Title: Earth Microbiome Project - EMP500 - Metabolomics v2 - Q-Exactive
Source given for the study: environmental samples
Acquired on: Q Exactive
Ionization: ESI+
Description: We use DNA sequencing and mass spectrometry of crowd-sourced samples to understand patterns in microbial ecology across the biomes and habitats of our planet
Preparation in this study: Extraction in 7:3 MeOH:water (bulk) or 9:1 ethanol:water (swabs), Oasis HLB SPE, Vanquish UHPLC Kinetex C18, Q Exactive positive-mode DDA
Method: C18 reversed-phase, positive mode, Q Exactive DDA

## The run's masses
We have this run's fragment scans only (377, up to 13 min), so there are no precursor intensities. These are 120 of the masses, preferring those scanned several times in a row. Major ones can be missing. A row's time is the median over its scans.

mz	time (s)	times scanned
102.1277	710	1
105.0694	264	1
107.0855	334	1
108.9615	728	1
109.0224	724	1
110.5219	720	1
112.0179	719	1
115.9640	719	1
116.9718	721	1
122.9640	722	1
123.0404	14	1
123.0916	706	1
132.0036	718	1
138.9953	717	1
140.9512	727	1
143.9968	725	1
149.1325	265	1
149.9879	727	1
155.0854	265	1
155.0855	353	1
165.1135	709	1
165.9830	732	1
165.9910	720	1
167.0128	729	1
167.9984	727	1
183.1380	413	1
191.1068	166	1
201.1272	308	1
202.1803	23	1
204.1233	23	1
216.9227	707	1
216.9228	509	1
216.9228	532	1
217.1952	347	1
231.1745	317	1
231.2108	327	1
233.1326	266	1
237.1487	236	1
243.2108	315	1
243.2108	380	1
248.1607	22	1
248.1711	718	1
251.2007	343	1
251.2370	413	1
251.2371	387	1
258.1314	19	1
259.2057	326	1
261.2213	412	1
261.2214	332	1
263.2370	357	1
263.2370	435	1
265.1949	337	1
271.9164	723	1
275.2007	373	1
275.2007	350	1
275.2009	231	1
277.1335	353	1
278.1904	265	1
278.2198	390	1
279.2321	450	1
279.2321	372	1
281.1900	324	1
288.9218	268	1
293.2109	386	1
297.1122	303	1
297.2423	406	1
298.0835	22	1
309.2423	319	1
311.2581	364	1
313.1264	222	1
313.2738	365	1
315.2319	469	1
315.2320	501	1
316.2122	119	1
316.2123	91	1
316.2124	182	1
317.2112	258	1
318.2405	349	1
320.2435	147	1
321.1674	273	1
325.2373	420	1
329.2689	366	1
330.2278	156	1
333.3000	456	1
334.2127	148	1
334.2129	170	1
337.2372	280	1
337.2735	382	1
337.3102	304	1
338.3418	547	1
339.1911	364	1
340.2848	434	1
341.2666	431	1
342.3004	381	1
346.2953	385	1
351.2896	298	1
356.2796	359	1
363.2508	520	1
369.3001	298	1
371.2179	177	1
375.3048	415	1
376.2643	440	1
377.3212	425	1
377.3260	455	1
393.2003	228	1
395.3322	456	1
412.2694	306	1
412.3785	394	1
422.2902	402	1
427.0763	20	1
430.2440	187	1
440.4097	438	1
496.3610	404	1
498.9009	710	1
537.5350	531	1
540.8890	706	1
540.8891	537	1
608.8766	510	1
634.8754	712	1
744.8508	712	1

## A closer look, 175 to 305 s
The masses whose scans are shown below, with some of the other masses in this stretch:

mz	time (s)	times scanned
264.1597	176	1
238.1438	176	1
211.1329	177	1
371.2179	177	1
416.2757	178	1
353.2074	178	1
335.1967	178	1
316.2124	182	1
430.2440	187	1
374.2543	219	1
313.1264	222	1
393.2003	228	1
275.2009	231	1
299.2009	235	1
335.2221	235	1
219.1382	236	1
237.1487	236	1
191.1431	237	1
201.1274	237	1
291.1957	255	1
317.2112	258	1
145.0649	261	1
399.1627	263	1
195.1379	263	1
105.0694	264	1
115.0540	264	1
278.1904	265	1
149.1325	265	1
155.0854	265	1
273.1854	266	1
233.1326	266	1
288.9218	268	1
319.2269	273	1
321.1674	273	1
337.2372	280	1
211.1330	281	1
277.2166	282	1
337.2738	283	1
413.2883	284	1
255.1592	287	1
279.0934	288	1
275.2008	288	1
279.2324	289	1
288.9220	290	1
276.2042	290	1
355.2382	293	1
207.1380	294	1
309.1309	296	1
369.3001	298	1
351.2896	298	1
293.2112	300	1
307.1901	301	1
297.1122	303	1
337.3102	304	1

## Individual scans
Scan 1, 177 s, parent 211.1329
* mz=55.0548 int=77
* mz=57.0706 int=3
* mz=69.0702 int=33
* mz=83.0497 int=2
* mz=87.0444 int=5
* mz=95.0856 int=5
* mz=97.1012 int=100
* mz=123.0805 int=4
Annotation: The ion is C12H19O3+.
Annotated peaks: 97.1012: C7H13+; 95.0856: C7H11+; 87.0444: C4H7O2+; 69.0702: C5H9+; 55.0548: C4H7+

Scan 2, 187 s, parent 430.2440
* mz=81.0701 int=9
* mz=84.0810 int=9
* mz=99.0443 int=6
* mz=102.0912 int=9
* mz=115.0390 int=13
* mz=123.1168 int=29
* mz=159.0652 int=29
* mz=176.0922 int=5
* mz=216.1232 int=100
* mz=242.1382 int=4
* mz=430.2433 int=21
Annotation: The ion is C21H36NO8+. Class: Carboxylic acids and derivatives.
Annotated peaks: 430.2433: C21H36NO8+ (precursor); 216.1232: C10H18NO4+; 176.0922: C7H14NO4+; 159.0652: C7H11O4+; 123.1168: C9H15+; 115.0390: C5H7O3+; 102.0912: C5H12NO+; 99.0443: C5H7O2+; 84.0810: C5H10N+; 81.0701: C6H9+

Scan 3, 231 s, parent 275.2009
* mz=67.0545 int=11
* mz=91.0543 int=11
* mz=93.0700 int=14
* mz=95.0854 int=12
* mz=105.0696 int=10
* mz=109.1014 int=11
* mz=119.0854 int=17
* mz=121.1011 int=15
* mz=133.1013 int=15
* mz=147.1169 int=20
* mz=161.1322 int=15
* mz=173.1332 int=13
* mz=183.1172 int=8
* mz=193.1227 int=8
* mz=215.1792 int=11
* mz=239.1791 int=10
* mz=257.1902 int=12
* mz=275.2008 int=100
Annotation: The ion is C18H27O2+. Class: Fatty Acyls.
Annotated peaks: 275.2008: C18H27O2+ (precursor); 257.1902: C18H25O+; 239.1791: C18H23+; 215.1792: C16H23+; 193.1227: C12H17O2+; 173.1332: C13H17+; 161.1322: C12H17+; 147.1169: C11H15+; 133.1013: C10H13+; 121.1011: C9H13+; 119.0854: C9H11+; 109.1014: C8H13+; 105.0696: C8H9+; 95.0854: C7H11+; 93.0700: C7H9+; 91.0543: C7H7+; 67.0545: C5H7+

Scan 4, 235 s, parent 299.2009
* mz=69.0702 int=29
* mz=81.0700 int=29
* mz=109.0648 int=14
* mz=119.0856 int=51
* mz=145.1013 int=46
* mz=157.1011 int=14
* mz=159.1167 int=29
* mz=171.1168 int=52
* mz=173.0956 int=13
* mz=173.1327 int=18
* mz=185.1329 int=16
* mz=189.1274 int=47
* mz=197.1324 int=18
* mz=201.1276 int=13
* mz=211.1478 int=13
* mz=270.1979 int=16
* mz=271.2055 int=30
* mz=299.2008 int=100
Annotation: The ion is C20H27O2+.
Annotated peaks: 299.2008: C20H27O2+ (precursor); 271.2055: C19H27O+; 270.1979: C19H26O+•; 211.1478: C16H19+; 201.1276: C14H17O+; 197.1324: C15H17+; 189.1274: C13H17O+; 185.1329: C14H17+; 173.1327: C13H17+; 173.0956: C12H13O+; 171.1168: C13H15+; 159.1167: C12H15+; 157.1011: C12H13+; 145.1013: C11H13+; 119.0856: C9H11+; 109.0648: C7H9O+; 81.0700: C6H9+; 69.0702: C5H9+

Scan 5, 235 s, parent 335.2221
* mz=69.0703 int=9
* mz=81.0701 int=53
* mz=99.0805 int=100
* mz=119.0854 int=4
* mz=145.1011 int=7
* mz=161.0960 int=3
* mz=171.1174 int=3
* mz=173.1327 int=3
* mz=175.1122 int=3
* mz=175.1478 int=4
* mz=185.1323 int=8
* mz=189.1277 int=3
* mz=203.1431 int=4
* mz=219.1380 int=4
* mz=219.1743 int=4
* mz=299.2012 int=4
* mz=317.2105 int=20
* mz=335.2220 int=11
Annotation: The ion is C20H31O4+.
Annotated peaks: 335.2220: C20H31O4+ (precursor); 317.2105: C20H29O3+; 299.2012: C20H27O2+; 219.1743: C15H23O+; 219.1380: C14H19O2+; 203.1431: C14H19O+; 185.1323: C14H17+; 175.1478: C13H19+; 145.1011: C11H13+; 99.0805: C6H11O+; 81.0701: C6H9+; 69.0703: C5H9+

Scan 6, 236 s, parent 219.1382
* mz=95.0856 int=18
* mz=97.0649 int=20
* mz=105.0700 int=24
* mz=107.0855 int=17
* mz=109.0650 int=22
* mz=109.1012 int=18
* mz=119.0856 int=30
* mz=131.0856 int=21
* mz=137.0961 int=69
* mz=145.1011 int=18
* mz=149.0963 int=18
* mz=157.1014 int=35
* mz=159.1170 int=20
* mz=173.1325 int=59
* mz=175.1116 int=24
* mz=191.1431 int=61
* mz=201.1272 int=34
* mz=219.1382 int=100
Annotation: The ion is C14H19O2+.
Annotated peaks: 219.1382: C14H19O2+ (precursor); 201.1272: C14H17O+; 191.1431: C13H19O+; 175.1116: C12H15O+; 173.1325: C13H17+; 159.1170: C12H15+; 157.1014: C12H13+; 149.0963: C10H13O+; 145.1011: C11H13+; 137.0961: C9H13O+; 131.0856: C10H11+; 119.0856: C9H11+; 109.1012: C8H13+; 109.0650: C7H9O+; 107.0855: C8H11+; 105.0700: C8H9+; 97.0649: C6H9O+; 95.0856: C7H11+

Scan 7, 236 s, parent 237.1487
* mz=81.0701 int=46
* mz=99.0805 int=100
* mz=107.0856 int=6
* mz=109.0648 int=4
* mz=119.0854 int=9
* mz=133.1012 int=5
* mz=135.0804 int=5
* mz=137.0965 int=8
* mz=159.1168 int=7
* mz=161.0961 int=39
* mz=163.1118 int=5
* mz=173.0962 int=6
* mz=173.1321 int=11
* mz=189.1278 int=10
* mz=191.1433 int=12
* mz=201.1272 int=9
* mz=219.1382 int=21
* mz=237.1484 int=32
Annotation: The ion is C14H21O3+.
Annotated peaks: 237.1484: C14H21O3+ (precursor); 219.1382: C14H19O2+; 201.1272: C14H17O+; 191.1433: C13H19O+; 189.1278: C13H17O+; 173.1321: C13H17+; 173.0962: C12H13O+; 163.1118: C11H15O+; 161.0961: C11H13O+; 159.1168: C12H15+; 137.0965: C9H13O+; 135.0804: C9H11O+; 133.1012: C10H13+; 119.0854: C9H11+; 109.0648: C7H9O+; 107.0856: C8H11+; 99.0805: C6H11O+; 81.0701: C6H9+

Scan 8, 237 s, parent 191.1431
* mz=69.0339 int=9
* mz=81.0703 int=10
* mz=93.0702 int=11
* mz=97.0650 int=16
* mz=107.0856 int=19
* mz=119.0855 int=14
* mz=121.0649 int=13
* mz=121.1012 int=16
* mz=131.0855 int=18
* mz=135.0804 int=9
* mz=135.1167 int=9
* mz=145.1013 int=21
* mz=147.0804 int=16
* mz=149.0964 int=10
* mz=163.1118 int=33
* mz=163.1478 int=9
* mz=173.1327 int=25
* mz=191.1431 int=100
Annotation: The ion is C13H19O+.
Annotated peaks: 191.1431: C13H19O+ (precursor); 173.1327: C13H17+; 163.1478: C12H19+; 163.1118: C11H15O+; 149.0964: C10H13O+; 147.0804: C10H11O+; 145.1013: C11H13+; 135.1167: C10H15+; 135.0804: C9H11O+; 131.0855: C10H11+; 121.1012: C9H13+; 121.0649: C8H9O+; 119.0855: C9H11+; 107.0856: C8H11+; 97.0650: C6H9O+; 93.0702: C7H9+; 81.0703: C6H9+; 69.0339: C4H5O+

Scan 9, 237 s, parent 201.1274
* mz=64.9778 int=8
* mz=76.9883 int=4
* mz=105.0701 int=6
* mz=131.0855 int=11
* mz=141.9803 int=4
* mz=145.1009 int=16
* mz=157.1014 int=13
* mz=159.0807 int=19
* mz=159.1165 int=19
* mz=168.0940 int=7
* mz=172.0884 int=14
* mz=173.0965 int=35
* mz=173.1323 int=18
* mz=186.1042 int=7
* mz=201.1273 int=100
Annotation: The ion is C14H17O+.
Annotated peaks: 201.1273: C14H17O+ (precursor); 186.1042: C13H14O+•; 173.1323: C13H17+; 173.0965: C12H13O+; 172.0884: C12H12O+•; 168.0940: C13H12+•; 159.1165: C12H15+; 159.0807: C11H11O+; 157.1014: C12H13+; 145.1009: C11H13+; 131.0855: C10H11+; 105.0701: C8H9+

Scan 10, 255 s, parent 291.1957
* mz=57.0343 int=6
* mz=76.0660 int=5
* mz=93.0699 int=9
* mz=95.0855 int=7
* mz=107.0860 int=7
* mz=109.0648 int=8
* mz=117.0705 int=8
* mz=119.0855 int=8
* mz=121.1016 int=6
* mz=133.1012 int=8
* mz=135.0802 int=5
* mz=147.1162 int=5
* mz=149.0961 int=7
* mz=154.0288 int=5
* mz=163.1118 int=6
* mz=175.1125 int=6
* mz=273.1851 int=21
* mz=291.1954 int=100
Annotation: The ion is C18H27O3+.
Annotated peaks: 291.1954: C18H27O3+ (precursor); 273.1851: C18H25O2+; 175.1125: C12H15O+; 163.1118: C11H15O+; 149.0961: C10H13O+; 147.1162: C11H15+; 135.0802: C9H11O+; 133.1012: C10H13+; 121.1016: C9H13+; 119.0855: C9H11+; 117.0705: C9H9+; 109.0648: C7H9O+; 107.0860: C8H11+; 95.0855: C7H11+; 93.0699: C7H9+; 57.0343: C3H5O+

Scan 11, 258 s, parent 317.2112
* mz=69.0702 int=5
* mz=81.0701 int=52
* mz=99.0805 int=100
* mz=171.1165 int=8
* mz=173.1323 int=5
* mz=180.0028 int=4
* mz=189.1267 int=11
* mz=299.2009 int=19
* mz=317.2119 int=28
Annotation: The ion is C20H29O3+.
Annotated peaks: 317.2119: C20H29O3+ (precursor); 299.2009: C20H27O2+; 189.1267: C13H17O+; 173.1323: C13H17+; 171.1165: C13H15+; 99.0805: C6H11O+; 81.0701: C6H9+; 69.0702: C5H9+

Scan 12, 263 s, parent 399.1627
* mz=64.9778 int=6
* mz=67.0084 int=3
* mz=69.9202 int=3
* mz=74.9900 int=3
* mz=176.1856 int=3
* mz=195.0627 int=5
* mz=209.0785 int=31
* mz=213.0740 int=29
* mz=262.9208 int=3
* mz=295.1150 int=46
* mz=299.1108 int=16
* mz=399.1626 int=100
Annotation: Likely formula C17H28O9 ([M+Na]+, ion C17H28NaO9+). Class: Carboxylic acids and derivatives.
Candidates for C17H28O9 [M+Na]+, with the chance of each: COC(=O)CC(C)OC(=O)CC(C)OC(=O)CC(C)OC(=O)CC(C)O (in silico) (20%); not listed (80%)
Annotated peaks: 399.1626: C17H28NaO9+ (precursor); 299.1108: C12H20NaO7+; 295.1150: C13H20NaO6+; 213.0740: C8H14NaO5+; 209.0785: C9H14NaO4+; 195.0627: C8H12NaO4+

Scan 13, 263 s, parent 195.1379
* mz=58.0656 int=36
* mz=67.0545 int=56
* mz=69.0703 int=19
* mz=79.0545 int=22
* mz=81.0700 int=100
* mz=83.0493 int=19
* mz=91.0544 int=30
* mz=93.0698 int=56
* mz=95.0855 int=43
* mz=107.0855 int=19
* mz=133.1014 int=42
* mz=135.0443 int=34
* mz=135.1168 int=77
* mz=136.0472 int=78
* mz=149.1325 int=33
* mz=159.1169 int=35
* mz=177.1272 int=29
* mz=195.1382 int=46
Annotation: The ion is C12H19O2+.
Annotated peaks: 195.1382: C12H19O2+ (precursor); 177.1272: C12H17O+; 159.1169: C12H15+; 149.1325: C11H17+; 135.1168: C10H15+; 133.1014: C10H13+; 107.0855: C8H11+; 95.0855: C7H11+; 93.0698: C7H9+; 91.0544: C7H7+; 83.0493: C5H7O+; 81.0700: C6H9+; 79.0545: C6H7+; 69.0703: C5H9+; 67.0545: C5H7+

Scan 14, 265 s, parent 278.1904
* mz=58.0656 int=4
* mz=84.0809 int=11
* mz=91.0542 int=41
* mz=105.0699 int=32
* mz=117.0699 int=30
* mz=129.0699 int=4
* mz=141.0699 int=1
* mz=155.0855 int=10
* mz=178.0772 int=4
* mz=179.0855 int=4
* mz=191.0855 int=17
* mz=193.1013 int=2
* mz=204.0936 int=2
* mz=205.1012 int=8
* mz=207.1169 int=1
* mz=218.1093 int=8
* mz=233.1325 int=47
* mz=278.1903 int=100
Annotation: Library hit: Amitriptyline; C20H23N; [M+H]+; CN(C)CCC=C1c2ccccc2CCc2ccccc21. Belongs to Benzenoids > Dibenzocycloheptenes.
Annotated peaks: 278.1903: C20H24N+ (precursor); 233.1325: C18H17+; 218.1093: C17H14+•; 207.1169: C16H15+; 205.1012: C16H13+; 193.1013: C15H13+; 191.0855: C15H11+; 179.0855: C14H11+; 155.0855: C12H11+; 141.0699: C11H9+; 129.0699: C10H9+; 117.0699: C9H9+; 105.0699: C8H9+; 91.0542: C7H7+ benzyl/tropylium; 84.0809: C5H10N+; 58.0656: C3H8N+ dimethyliminium

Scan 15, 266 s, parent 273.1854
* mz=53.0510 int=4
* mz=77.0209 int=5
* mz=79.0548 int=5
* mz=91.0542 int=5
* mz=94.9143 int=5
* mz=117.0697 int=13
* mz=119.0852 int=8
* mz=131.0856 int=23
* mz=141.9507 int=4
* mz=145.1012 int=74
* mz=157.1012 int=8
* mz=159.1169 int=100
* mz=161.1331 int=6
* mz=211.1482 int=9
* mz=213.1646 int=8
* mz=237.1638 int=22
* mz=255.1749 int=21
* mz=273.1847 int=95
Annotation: The ion is C18H25O2+.
Annotated peaks: 273.1847: C18H25O2+ (precursor); 255.1749: C18H23O+; 237.1638: C18H21+; 213.1646: C16H21+; 211.1482: C16H19+; 161.1331: C12H17+; 159.1169: C12H15+; 157.1012: C12H13+; 145.1012: C11H13+; 131.0856: C10H11+; 119.0852: C9H11+; 117.0697: C9H9+; 91.0542: C7H7+; 79.0548: C6H7+

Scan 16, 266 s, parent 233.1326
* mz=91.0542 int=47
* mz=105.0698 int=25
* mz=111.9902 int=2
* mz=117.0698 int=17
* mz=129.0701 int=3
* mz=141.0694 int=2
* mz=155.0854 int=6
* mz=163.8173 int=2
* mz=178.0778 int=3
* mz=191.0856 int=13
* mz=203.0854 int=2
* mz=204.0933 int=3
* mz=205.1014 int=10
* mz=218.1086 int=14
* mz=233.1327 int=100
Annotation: The ion is C18H17+.
Annotated peaks: 233.1327: C18H17+ (precursor); 218.1086: C17H14+•; 205.1014: C16H13+; 203.0854: C16H11+; 191.0856: C15H11+; 155.0854: C12H11+; 141.0694: C11H9+; 129.0701: C10H9+; 117.0698: C9H9+; 105.0698: C8H9+; 91.0542: C7H7+

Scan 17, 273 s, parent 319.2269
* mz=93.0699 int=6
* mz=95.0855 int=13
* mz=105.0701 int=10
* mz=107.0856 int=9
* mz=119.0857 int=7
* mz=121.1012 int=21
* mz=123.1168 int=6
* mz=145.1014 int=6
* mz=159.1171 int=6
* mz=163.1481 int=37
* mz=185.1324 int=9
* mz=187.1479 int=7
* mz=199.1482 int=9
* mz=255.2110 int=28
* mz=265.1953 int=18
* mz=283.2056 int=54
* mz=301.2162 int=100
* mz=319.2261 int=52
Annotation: The ion is C20H31O3+.
Annotated peaks: 319.2261: C20H31O3+ (precursor); 301.2162: C20H29O2+; 283.2056: C20H27O+; 265.1953: C20H25+; 255.2110: C19H27+; 199.1482: C15H19+; 187.1479: C14H19+; 185.1324: C14H17+; 163.1481: C12H19+; 159.1171: C12H15+; 145.1014: C11H13+; 123.1168: C9H15+; 121.1012: C9H13+; 119.0857: C9H11+; 107.0856: C8H11+; 105.0701: C8H9+; 95.0855: C7H11+; 93.0699: C7H9+

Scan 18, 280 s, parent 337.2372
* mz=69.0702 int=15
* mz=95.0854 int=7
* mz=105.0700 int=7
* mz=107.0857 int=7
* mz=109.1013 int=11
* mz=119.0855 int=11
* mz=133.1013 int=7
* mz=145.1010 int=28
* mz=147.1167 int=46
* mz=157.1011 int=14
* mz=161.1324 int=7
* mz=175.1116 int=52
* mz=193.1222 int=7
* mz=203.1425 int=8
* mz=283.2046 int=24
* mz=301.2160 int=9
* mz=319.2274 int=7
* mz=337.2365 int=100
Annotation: The ion is C20H33O4+.
Annotated peaks: 337.2365: C20H33O4+ (precursor); 319.2274: C20H31O3+; 301.2160: C20H29O2+; 203.1425: C14H19O+; 193.1222: C12H17O2+; 175.1116: C12H15O+; 161.1324: C12H17+; 157.1011: C12H13+; 147.1167: C11H15+; 145.1010: C11H13+; 133.1013: C10H13+; 119.0855: C9H11+; 109.1013: C8H13+; 107.0857: C8H11+; 105.0700: C8H9+; 95.0854: C7H11+; 69.0702: C5H9+

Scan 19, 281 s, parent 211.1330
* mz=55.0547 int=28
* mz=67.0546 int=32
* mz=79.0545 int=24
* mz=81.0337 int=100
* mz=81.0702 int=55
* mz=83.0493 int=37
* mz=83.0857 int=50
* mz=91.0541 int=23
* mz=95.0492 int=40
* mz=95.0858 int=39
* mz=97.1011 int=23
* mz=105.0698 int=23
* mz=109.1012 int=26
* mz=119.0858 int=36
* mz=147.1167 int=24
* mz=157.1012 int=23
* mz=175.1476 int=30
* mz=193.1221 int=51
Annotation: The ion is C12H19O3+.
Annotated peaks: 193.1221: C12H17O2+; 157.1012: C12H13+; 147.1167: C11H15+; 119.0858: C9H11+; 109.1012: C8H13+; 105.0698: C8H9+; 97.1011: C7H13+; 95.0858: C7H11+; 95.0492: C6H7O+; 91.0541: C7H7+; 83.0857: C6H11+; 83.0493: C5H7O+; 81.0702: C6H9+; 81.0337: C5H5O+; 79.0545: C6H7+; 67.0546: C5H7+; 55.0547: C4H7+

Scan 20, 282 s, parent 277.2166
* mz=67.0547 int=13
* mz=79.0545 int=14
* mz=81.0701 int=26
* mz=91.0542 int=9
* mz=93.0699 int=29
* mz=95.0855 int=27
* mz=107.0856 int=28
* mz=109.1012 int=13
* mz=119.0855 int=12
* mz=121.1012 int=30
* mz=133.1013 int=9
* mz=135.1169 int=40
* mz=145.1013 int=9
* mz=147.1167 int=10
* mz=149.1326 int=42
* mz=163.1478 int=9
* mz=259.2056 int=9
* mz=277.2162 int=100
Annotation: The ion is C18H29O2+.
Annotated peaks: 277.2162: C18H29O2+ (precursor); 259.2056: C18H27O+; 163.1478: C12H19+; 149.1326: C11H17+; 147.1167: C11H15+; 145.1013: C11H13+; 135.1169: C10H15+; 133.1013: C10H13+; 121.1012: C9H13+; 119.0855: C9H11+; 109.1012: C8H13+; 107.0856: C8H11+; 95.0855: C7H11+; 93.0699: C7H9+; 91.0542: C7H7+; 81.0701: C6H9+; 79.0545: C6H7+; 67.0547: C5H7+

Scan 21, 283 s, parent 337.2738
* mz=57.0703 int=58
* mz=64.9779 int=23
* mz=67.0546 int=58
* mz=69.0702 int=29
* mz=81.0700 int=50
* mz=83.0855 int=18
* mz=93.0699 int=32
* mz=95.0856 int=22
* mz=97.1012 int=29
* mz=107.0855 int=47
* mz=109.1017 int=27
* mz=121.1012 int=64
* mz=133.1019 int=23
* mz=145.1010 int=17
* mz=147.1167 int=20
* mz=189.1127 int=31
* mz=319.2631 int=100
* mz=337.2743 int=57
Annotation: The ion is C21H37O3+.
Annotated peaks: 337.2743: C21H37O3+ (precursor); 319.2631: C21H35O2+; 147.1167: C11H15+; 145.1010: C11H13+; 133.1019: C10H13+; 121.1012: C9H13+; 109.1017: C8H13+; 107.0855: C8H11+; 97.1012: C7H13+; 95.0856: C7H11+; 93.0699: C7H9+; 83.0855: C6H11+; 81.0700: C6H9+; 69.0702: C5H9+; 67.0546: C5H7+; 57.0703: C4H9+

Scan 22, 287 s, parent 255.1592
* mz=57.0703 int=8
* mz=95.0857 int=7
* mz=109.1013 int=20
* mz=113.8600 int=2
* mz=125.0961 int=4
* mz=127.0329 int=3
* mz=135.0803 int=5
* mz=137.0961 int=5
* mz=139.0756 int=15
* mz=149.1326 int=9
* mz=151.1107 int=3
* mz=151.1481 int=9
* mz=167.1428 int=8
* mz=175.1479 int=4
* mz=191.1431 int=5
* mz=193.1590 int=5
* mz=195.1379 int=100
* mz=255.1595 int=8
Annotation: Likely formula C14H22O4 ([M+H]+, ion C14H23O4+).
Annotated peaks: 255.1595: C14H23O4+ (precursor); 195.1379: C12H19O2+; 193.1590: C13H21O+; 191.1431: C13H19O+; 175.1479: C13H19+; 167.1428: C11H19O+; 151.1481: C11H19+; 149.1326: C11H17+; 139.0756: C8H11O2+; 137.0961: C9H13O+; 135.0803: C9H11O+; 125.0961: C8H13O+; 109.1013: C8H13+; 95.0857: C7H11+; 57.0703: C4H9+

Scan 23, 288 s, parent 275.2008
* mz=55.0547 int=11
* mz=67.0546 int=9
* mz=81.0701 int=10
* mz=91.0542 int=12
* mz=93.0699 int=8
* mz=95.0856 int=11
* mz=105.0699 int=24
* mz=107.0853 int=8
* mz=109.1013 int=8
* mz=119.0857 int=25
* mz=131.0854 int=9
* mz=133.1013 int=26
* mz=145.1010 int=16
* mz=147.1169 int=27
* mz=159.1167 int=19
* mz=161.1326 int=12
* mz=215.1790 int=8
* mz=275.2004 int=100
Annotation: The ion is C18H27O2+. Class: Fatty Acyls.
Annotated peaks: 275.2004: C18H27O2+ (precursor); 215.1790: C16H23+; 161.1326: C12H17+; 159.1167: C12H15+; 147.1169: C11H15+; 145.1010: C11H13+; 133.1013: C10H13+; 131.0854: C10H11+; 119.0857: C9H11+; 109.1013: C8H13+; 107.0853: C8H11+; 105.0699: C8H9+; 95.0856: C7H11+; 93.0699: C7H9+; 91.0542: C7H7+; 81.0701: C6H9+; 67.0546: C5H7+; 55.0547: C4H7+

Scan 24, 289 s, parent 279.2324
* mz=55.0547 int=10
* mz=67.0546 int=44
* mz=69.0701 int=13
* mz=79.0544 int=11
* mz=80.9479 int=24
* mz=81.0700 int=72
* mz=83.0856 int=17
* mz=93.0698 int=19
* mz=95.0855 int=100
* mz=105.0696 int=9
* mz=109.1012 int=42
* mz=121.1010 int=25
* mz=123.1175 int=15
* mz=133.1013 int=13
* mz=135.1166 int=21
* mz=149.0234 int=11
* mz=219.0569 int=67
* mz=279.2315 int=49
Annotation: The ion is C18H31O2+.
Annotated peaks: 279.2315: C18H31O2+ (precursor); 135.1166: C10H15+; 133.1013: C10H13+; 123.1175: C9H15+; 121.1010: C9H13+; 109.1012: C8H13+; 105.0696: C8H9+; 95.0855: C7H11+; 93.0698: C7H9+; 83.0856: C6H11+; 81.0700: C6H9+; 79.0544: C6H7+; 69.0701: C5H9+; 67.0546: C5H7+; 55.0547: C4H7+

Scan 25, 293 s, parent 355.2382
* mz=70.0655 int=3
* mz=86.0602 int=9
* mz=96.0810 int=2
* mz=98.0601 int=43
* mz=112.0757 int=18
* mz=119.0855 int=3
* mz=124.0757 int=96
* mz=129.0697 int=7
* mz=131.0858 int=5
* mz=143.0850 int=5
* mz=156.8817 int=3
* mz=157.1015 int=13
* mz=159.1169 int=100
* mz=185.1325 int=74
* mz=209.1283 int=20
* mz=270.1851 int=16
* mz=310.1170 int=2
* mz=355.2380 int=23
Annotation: Best ion formula, uncertain: C22H31N2O2+.
Annotated peaks: 355.2380: C22H31N2O2+ (precursor); 270.1851: C18H24NO+; 209.1283: C11H17N2O2+; 185.1325: C14H17+; 159.1169: C12H15+; 157.1015: C12H13+; 143.0850: C11H11+; 131.0858: C10H11+; 129.0697: C10H9+; 124.0757: C7H10NO+; 112.0757: C6H10NO+; 98.0601: C5H8NO+; 86.0602: C4H8NO+

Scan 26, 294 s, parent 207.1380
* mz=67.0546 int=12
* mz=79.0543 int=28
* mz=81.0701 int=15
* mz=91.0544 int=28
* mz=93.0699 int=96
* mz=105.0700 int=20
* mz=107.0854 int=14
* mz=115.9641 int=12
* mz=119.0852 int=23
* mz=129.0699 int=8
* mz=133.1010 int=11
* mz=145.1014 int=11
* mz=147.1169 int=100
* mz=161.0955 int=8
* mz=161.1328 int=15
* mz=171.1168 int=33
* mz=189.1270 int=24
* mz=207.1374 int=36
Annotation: The ion is C13H19O2+.
Annotated peaks: 207.1374: C13H19O2+ (precursor); 189.1270: C13H17O+; 171.1168: C13H15+; 161.1328: C12H17+; 161.0955: C11H13O+; 147.1169: C11H15+; 145.1014: C11H13+; 133.1010: C10H13+; 129.0699: C10H9+; 119.0852: C9H11+; 107.0854: C8H11+; 105.0700: C8H9+; 93.0699: C7H9+; 91.0544: C7H7+; 81.0701: C6H9+; 79.0543: C6H7+; 67.0546: C5H7+

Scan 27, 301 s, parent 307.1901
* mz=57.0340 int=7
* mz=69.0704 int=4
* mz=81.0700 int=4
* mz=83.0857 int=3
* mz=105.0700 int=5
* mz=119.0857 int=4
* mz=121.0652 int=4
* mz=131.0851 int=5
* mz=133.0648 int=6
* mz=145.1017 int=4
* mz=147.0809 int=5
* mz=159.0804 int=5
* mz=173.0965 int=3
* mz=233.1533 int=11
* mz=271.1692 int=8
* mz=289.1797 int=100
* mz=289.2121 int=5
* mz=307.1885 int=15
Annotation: The ion is C18H27O4+.
Annotated peaks: 307.1885: C18H27O4+ (precursor); 289.1797: C18H25O3+; 271.1692: C18H23O2+; 233.1533: C15H21O2+; 159.0804: C11H11O+; 147.0809: C10H11O+; 145.1017: C11H13+; 133.0648: C9H9O+; 131.0851: C10H11+; 119.0857: C9H11+; 105.0700: C8H9+; 57.0340: C3H5O+

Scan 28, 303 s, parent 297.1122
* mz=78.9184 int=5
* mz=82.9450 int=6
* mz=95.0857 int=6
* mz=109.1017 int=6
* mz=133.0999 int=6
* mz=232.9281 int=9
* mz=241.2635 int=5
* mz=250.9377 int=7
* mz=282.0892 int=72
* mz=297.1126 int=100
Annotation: Likely formula C18H16O4 ([M+H]+, ion C18H17O4+).
Candidates for C18H16O4 [M+H]+, with the chance of each: Desmosflavone, COc1c(C)c(O)c2c(=O)cc(-c3ccccc3)oc2c1C (41%); 5-methoxy-3-(4-methoxyphenyl)-7-methylchromen-4-one, COc1ccc(-c2coc3cc(C)cc(OC)c3c2=O)cc1 (3%); not listed (56%)
Annotated peaks: 297.1126: C18H17O4+ (precursor); 282.0892: C17H14O4+•; 95.0857: C7H11+

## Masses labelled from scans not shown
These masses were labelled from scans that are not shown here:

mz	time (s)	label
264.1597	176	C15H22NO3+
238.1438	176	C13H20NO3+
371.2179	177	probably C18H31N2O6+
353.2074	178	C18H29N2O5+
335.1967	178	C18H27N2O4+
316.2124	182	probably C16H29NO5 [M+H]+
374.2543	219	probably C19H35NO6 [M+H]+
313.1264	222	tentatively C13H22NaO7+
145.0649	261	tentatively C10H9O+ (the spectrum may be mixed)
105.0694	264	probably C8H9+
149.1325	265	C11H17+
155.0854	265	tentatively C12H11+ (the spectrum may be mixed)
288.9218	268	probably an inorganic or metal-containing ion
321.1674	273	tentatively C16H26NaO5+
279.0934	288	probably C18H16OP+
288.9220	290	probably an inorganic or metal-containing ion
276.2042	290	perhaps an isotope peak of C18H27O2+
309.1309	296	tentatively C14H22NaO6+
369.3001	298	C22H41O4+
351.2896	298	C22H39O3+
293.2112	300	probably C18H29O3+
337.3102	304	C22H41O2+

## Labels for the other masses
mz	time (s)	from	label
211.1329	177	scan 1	C12H19O3+
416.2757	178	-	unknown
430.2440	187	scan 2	C21H36NO8+
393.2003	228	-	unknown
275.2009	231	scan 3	C18H27O2+
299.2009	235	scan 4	C20H27O2+
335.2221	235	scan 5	C20H31O4+
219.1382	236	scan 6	C14H19O2+
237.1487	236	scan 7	C14H21O3+
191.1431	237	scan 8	C13H19O+
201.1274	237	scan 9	C14H17O+
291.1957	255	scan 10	C18H27O3+
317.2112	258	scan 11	C20H29O3+
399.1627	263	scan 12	probably C17H28O9 [M+Na]+
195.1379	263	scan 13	C12H19O2+
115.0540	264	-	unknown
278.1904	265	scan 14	putatively Amitriptyline, C20H23N [M+H]+
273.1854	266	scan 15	C18H25O2+
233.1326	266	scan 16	C18H17+
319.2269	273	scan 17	C20H31O3+
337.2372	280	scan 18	C20H33O4+
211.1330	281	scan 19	C12H19O3+
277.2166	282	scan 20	C18H29O2+
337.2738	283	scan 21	C21H37O3+
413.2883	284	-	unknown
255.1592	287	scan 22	probably C14H22O4 [M+H]+
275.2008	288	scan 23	C18H27O2+
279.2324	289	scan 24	C18H31O2+
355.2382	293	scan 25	tentatively C22H31N2O2+
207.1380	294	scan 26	C13H19O2+
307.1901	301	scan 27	C18H27O4+
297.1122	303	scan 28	probably C18H16O4 [M+H]+